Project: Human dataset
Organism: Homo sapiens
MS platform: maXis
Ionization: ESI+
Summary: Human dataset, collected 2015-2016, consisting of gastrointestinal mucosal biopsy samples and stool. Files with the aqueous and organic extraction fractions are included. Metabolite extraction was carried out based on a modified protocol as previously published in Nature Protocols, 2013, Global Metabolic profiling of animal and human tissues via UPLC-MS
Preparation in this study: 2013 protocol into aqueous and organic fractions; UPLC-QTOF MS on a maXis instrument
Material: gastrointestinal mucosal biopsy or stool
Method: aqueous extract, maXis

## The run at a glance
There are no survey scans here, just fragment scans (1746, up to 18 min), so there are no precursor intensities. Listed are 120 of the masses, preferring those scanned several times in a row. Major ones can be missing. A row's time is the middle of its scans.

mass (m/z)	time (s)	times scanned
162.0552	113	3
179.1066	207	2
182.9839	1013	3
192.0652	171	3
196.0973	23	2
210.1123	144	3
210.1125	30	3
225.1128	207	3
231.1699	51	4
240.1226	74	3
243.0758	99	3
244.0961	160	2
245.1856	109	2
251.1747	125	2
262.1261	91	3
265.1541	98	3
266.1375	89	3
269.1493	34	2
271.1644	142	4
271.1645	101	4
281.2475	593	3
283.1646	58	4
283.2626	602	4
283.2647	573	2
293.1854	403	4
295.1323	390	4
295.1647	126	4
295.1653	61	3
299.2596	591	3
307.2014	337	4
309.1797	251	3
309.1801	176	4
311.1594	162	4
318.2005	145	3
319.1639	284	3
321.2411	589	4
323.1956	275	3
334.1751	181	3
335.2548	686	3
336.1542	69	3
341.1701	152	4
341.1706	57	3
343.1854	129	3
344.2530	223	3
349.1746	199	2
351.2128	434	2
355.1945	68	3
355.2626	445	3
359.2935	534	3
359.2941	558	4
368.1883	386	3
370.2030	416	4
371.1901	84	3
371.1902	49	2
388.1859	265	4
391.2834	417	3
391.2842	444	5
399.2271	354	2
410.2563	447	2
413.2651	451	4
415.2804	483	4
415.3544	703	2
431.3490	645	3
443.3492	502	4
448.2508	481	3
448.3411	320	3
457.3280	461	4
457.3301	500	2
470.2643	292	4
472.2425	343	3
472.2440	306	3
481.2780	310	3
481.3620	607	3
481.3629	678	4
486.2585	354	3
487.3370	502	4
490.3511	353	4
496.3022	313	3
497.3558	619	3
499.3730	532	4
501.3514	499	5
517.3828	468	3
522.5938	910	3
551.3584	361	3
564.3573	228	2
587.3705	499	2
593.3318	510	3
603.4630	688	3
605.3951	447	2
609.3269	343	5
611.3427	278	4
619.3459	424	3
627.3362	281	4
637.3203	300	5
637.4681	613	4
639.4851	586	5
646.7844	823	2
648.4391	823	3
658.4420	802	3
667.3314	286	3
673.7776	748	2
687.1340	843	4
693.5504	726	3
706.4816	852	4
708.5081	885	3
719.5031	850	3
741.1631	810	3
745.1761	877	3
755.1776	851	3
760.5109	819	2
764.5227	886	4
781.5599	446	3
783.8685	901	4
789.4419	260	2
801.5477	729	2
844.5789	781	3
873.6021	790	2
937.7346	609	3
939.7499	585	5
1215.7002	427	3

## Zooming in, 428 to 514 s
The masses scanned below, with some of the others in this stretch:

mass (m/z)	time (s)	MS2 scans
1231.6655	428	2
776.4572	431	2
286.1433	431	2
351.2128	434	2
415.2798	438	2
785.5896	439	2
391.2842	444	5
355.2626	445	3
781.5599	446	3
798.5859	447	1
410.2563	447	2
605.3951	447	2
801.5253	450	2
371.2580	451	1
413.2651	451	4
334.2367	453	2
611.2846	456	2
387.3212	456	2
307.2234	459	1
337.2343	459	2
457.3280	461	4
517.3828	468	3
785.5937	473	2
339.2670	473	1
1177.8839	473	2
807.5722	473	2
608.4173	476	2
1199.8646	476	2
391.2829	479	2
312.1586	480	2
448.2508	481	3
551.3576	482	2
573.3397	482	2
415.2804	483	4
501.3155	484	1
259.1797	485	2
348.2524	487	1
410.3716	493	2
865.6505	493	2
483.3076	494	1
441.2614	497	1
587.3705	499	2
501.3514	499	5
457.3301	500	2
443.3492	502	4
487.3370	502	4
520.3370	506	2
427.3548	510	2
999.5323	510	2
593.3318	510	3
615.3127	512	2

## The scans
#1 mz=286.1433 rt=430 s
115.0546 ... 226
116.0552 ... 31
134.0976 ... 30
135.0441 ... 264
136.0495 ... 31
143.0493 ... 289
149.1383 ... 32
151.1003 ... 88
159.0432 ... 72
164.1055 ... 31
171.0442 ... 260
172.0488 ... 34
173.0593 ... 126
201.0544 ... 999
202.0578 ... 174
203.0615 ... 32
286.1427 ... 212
Formula C17H19NO3, ion [M+H]+. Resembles Piperine (O=C(C=CC=Cc1ccc2c(c1)OCO2)N1CCCCC1) but not peak for peak; possibly an isomer. Compound class: Alkaloids and derivatives.
Annotated peaks:
115.0546: C9H7+ (loss of C8H13NO3)
135.0441: C8H7O2+ (loss of C9H13NO)
143.0493: C10H7O+ (loss of C7H13NO2)
159.0432: C10H7O2+ (loss of C7H13NO)
171.0442: C11H7O2+ (loss of C6H13NO)
173.0593: C11H9O2+ (loss of C6H11NO)
201.0544: C12H9O3+ (loss of C5H11N)
286.1427: C17H20NO3+ (precursor)

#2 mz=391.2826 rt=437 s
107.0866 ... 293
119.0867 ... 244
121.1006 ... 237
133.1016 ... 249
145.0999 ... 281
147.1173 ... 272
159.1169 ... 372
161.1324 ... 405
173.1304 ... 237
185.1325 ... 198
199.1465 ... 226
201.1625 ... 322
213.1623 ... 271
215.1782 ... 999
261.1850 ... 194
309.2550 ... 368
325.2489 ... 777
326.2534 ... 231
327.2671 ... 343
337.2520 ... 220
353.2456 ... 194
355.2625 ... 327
The ion is C24H39O4+. May be an in-source fragment.

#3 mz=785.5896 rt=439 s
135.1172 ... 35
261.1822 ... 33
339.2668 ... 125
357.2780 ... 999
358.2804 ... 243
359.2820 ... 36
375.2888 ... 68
The ion is C48H81O8+. (p = 1.00).
Annotated peaks:
339.2668: C24H35O+
357.2780: C24H37O2+
375.2888: C24H39O3+

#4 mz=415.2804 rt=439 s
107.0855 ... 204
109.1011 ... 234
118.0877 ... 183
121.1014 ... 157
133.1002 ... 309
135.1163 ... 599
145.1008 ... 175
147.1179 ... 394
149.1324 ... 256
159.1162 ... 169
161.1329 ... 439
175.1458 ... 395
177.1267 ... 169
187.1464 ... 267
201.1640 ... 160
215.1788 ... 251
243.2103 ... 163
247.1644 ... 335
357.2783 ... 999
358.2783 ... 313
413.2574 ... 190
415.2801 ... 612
[M+Na]+ of C24H40O4; probably ChenoDeoxyCholic acid, CC(CCC(=O)O)C1CCC2C3C(O)CC4CC(O)CCC4(C)C3CCC12C or a near isomer. (p = 0.88). Likely class: Steroids and steroid derivatives.
Annotated peaks:
107.0855: C8H11+
109.1011: C8H13+
121.1014: C9H13+
133.1002: C10H13+
135.1163: C10H15+
145.1008: C11H13+
149.1324: C11H17+
159.1162: C12H15+
161.1329: C12H17+
177.1267: C12H17O+
201.1640: C15H21+
215.1788: C16H23+
243.2103: C18H27+ (loss of C6H13NaO4)
357.2783: C24H37O2+
415.2801: C24H40NaO4+ (precursor)

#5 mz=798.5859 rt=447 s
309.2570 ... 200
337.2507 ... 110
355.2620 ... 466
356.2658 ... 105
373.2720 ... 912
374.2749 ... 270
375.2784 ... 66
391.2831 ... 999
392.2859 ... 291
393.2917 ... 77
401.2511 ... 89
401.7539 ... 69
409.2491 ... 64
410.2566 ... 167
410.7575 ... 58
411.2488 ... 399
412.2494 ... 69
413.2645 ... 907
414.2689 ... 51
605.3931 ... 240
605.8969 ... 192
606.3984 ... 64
The ion is C48H80NO8+. This ion alone may not settle the call. (p = 0.91).
Annotated peaks:
309.2570: C23H33+
355.2620: C24H35O2+
373.2720: C24H37O3+
391.2831: C24H39O4+
605.3931: C34H55NO8+•

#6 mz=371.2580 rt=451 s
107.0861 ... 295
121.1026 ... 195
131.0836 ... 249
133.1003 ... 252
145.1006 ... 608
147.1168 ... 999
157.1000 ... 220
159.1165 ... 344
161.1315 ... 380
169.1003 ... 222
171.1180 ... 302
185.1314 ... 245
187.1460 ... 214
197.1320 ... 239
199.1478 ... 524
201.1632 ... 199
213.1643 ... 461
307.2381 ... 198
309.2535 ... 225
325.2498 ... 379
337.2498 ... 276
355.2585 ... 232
The ion is C24H35O3+. (p = 1.00).
Annotated peaks:
107.0861: C8H11+
133.1003: C10H13+
145.1006: C11H13+
147.1168: C11H15+
159.1165: C12H15+
161.1315: C12H17+
169.1003: C13H13+
185.1314: C14H17+ (loss of C10H18O3)
197.1320: C15H17+ (loss of C9H18O3)
199.1478: C15H19+ (loss of C9H16O3)
201.1632: C15H21+ (loss of C9H14O3)
213.1643: C16H21+ (loss of C8H14O3)
Candidates for C24H36O4 [M+H-H2O]+, with the chance of each:
3,12-Diketocholanic acid, CC(CCC(=O)O)C1CCC2C3CCC4CC(=O)CCC4(C)C3CC(=O)C12C: 0.42
not listed: 0.58

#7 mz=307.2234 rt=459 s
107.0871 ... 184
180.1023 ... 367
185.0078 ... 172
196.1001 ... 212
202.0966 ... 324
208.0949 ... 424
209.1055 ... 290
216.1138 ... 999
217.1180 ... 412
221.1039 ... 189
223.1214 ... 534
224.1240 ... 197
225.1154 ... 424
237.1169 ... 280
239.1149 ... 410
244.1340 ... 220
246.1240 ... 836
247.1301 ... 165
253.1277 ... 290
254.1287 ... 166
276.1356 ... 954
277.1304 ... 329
Unknown.

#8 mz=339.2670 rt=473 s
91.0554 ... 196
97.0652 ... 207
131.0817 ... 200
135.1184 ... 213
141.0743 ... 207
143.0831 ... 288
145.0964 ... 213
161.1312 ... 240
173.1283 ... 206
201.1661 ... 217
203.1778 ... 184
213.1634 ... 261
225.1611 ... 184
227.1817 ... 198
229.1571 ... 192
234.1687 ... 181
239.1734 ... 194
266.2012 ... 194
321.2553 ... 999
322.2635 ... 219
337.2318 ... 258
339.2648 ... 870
Small ions: 131.0817 C5H11N2O2+, 97.0652 C6H9O+.

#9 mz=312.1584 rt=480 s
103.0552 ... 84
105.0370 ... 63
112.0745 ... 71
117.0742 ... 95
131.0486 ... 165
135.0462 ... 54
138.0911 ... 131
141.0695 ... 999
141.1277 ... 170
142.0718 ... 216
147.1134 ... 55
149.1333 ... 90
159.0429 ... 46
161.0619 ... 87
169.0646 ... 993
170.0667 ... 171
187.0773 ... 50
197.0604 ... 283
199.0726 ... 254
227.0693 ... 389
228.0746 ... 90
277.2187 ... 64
[M+H]+ of C19H21NO3; best candidate, uncertain: Piperettine, O=C(C=CC=CC=Cc1ccc2c(c1)OCO2)N1CCCCC1. (p = 0.51). Likely class: Benzodioxoles.
Annotated peaks:
131.0486: C9H7O+ (loss of C10H15NO2)
138.0911: C8H12NO+ (loss of C11H10O2)
141.0695: C11H9+ (loss of C8H13NO3)
141.1277: C9H17O+ (loss of C10H5NO2)
159.0429: C10H7O2+ (loss of C9H15NO)
169.0646: C12H9O+ (loss of C7H13NO2)
197.0604: C13H9O2+ (loss of C6H13NO)
227.0693: C14H11O3+ (loss of C5H11N)
Candidates for C19H21NO3 [M+H]+, with the chance of each:
Piperettine, O=C(C=CC=CC=Cc1ccc2c(c1)OCO2)N1CCCCC1: 0.51
not listed: 0.49

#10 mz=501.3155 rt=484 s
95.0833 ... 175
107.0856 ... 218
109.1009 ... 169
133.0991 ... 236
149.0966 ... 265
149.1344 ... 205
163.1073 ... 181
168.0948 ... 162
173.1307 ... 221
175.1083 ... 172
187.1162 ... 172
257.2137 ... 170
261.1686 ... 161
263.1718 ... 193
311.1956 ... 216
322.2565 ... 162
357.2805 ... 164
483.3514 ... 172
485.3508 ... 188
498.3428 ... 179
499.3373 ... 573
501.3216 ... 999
Small ions: 163.1073 C6H15N2O3+, 109.1009 C8H13+, 107.0856 C8H11+.

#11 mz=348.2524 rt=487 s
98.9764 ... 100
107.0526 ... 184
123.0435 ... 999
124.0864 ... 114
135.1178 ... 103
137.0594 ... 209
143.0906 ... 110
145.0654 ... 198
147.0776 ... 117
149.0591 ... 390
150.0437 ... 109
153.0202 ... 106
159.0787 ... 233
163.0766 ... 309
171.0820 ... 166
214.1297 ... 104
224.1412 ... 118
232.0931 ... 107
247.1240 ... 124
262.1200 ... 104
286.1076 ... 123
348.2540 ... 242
The ion is C21H34NO3+.

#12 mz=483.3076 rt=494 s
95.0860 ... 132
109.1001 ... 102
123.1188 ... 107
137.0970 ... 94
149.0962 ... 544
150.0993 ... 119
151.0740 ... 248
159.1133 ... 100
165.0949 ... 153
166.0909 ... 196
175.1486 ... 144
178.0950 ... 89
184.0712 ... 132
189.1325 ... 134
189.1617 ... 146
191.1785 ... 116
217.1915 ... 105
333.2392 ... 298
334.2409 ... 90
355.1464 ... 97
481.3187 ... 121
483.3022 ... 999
Small ions: 149.0962 C10H13O+, 95.0860 C7H11+.

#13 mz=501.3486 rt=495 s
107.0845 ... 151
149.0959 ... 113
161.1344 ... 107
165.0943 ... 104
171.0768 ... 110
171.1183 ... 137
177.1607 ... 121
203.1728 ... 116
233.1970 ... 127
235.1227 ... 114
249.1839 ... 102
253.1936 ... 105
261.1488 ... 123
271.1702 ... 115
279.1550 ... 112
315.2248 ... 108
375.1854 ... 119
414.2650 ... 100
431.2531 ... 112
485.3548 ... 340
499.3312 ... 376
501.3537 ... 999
Small ions: 149.0959 C10H13O+.

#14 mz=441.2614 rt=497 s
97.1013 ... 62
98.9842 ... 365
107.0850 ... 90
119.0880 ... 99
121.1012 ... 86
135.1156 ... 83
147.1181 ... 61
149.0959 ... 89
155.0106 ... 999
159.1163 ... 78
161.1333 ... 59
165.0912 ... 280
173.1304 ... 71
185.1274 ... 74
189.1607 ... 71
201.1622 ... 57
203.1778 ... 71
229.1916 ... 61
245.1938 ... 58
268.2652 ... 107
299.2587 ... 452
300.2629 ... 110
Small ions: 165.0912 C10H13O2+, 159.1163 C12H15+, 149.0959 C10H13O+, 121.1012 C9H13+, 107.0850 C8H11+, 97.1013 C7H13+.

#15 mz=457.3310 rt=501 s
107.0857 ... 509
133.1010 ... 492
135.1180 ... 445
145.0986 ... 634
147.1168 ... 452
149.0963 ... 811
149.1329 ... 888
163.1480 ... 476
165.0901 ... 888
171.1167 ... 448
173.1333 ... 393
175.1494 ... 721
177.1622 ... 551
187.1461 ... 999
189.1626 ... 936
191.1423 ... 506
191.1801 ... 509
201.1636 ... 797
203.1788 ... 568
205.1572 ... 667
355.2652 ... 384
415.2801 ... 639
Best ion formula, uncertain: C29H45O4+.

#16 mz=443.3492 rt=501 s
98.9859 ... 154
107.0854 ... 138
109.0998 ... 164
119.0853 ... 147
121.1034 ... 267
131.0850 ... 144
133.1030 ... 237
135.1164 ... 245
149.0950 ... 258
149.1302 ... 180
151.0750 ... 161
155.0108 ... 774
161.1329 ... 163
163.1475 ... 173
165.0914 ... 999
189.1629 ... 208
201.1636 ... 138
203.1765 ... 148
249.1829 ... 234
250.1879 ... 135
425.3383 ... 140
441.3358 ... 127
The ion is C29H47O3+. A better scan would help confirm this.

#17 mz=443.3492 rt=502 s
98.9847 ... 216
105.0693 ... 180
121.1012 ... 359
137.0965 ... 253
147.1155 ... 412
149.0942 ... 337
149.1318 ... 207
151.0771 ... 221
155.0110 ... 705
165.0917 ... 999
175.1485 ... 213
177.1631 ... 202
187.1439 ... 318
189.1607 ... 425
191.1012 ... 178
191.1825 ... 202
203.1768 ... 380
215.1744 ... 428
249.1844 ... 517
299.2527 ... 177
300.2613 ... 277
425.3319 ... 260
The ion is C29H47O3+. A better scan would help confirm this. Much of the strong signal is not assigned to this ion.

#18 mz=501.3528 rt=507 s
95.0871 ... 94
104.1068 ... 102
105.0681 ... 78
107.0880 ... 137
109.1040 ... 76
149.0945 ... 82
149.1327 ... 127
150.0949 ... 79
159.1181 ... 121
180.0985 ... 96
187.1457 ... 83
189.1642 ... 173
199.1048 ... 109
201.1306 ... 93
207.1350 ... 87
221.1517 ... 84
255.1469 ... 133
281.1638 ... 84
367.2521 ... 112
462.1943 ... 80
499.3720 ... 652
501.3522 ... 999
Small ions: 149.1327 C11H17+, 104.1068 C5H14NO+.

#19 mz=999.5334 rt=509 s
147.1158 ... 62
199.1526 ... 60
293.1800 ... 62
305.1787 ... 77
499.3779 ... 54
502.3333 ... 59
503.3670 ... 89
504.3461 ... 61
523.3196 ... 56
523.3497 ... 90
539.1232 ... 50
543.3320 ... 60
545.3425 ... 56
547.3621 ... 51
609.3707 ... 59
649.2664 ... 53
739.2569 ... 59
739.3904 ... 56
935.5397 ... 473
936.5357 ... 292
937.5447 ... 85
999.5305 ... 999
Best ion formula, uncertain: C51H76N8NaO9S+.

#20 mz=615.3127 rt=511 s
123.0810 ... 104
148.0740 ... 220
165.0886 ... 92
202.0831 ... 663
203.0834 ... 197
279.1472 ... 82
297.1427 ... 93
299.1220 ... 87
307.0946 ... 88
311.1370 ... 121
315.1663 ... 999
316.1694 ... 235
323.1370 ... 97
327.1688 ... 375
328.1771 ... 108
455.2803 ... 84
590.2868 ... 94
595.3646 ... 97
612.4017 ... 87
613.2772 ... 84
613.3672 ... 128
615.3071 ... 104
Ion C33H44N4NaO6+, likely [M+Na]+ of C33H44N4O6; structure open. This ion alone may not settle the call. (p = 0.80).
Annotated peaks:
123.0810: C8H11O+
165.0886: C8H14NaO2+
202.0831: C10H13NNaO2+
279.1472: C16H20N2NaO+
297.1427: C12H22N2NaO5+
299.1220: C11H20N2NaO6+
311.1370: C16H20N2NaO3+
323.1370: C17H20N2NaO3+
328.1771: C20H23N3Na+

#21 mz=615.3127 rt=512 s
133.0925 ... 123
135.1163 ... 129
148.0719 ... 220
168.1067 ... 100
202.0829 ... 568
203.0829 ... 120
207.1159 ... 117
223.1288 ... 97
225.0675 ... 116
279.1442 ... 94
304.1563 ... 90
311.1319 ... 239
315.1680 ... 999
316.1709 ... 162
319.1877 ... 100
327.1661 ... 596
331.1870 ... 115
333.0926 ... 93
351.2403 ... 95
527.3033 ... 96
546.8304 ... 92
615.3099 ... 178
Ion C33H44N4NaO6+, likely [M+Na]+ of C33H44N4O6; structure open. This ion alone may not settle the call. (p = 0.77).
Annotated peaks:
135.1163: C10H15+
148.0719: C4H10N3O3+
207.1159: C16H15+
223.1288: C8H19N2O5+
279.1442: C13H19N4O3+
311.1319: C11H20N4NaO5+
315.1680: C16H24N2NaO3+
327.1661: C14H23N4O5+
351.2403: C21H32N2NaO+
527.3033: C32H39N4O3+
615.3099: C33H44N4NaO6+ (precursor)

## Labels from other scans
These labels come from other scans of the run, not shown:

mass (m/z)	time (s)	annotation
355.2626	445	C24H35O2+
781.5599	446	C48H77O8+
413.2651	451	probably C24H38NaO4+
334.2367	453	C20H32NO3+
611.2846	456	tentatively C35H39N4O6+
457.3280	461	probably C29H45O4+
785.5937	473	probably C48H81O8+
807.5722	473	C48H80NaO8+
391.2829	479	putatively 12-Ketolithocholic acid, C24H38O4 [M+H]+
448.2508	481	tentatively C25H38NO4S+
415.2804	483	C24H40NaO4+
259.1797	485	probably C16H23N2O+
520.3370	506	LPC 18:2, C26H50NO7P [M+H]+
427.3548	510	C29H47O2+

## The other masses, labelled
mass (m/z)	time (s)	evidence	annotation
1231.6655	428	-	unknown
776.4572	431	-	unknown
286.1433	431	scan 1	tentatively Piperine or an isomer, C17H19NO3 [M+H]+
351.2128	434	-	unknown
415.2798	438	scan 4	likely ChenoDeoxyCholic acid or an isomer, C24H40O4 [M+Na]+
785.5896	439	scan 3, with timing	probably [2M+H]+ of the molecule that gives 415.2798 (likely ChenoDeoxyCholic acid or an isomer)
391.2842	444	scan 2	probably C24H39O4+
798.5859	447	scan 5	probably C48H80NO8+
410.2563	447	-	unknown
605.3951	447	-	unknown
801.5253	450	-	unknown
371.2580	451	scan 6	C24H35O3+
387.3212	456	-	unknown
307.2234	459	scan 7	unknown
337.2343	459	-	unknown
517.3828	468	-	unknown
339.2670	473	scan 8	unknown
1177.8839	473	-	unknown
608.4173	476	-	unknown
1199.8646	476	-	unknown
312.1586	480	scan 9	tentatively Piperettine, C19H21NO3 [M+H]+
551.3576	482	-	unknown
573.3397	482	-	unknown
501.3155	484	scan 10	unknown
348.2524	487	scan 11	probably C21H34NO3+
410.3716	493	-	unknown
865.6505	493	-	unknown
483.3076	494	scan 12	unknown
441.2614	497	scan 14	unknown
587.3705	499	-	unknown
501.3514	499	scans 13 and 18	unknown
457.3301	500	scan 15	tentatively C29H45O4+
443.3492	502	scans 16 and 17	probably C29H47O3+
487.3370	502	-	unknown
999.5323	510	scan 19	tentatively C51H76N8NaO9S+
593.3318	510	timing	probably [M+H]+ of the molecule that gives 615.3127 (C33H44N4O6)
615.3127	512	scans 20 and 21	probably C33H44N4O6 [M+Na]+

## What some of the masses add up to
- At 438 s, 2 masses probably come from one molecule, likely ChenoDeoxyCholic acid or an isomer (C24H40O4): 415.2798 [M+Na]+ and 785.5896 [2M+H]+.
- At 512 s, 2 masses probably come from one molecule, C33H44N4O6: 615.3127 [M+Na]+ and 593.3318 [M+H]+.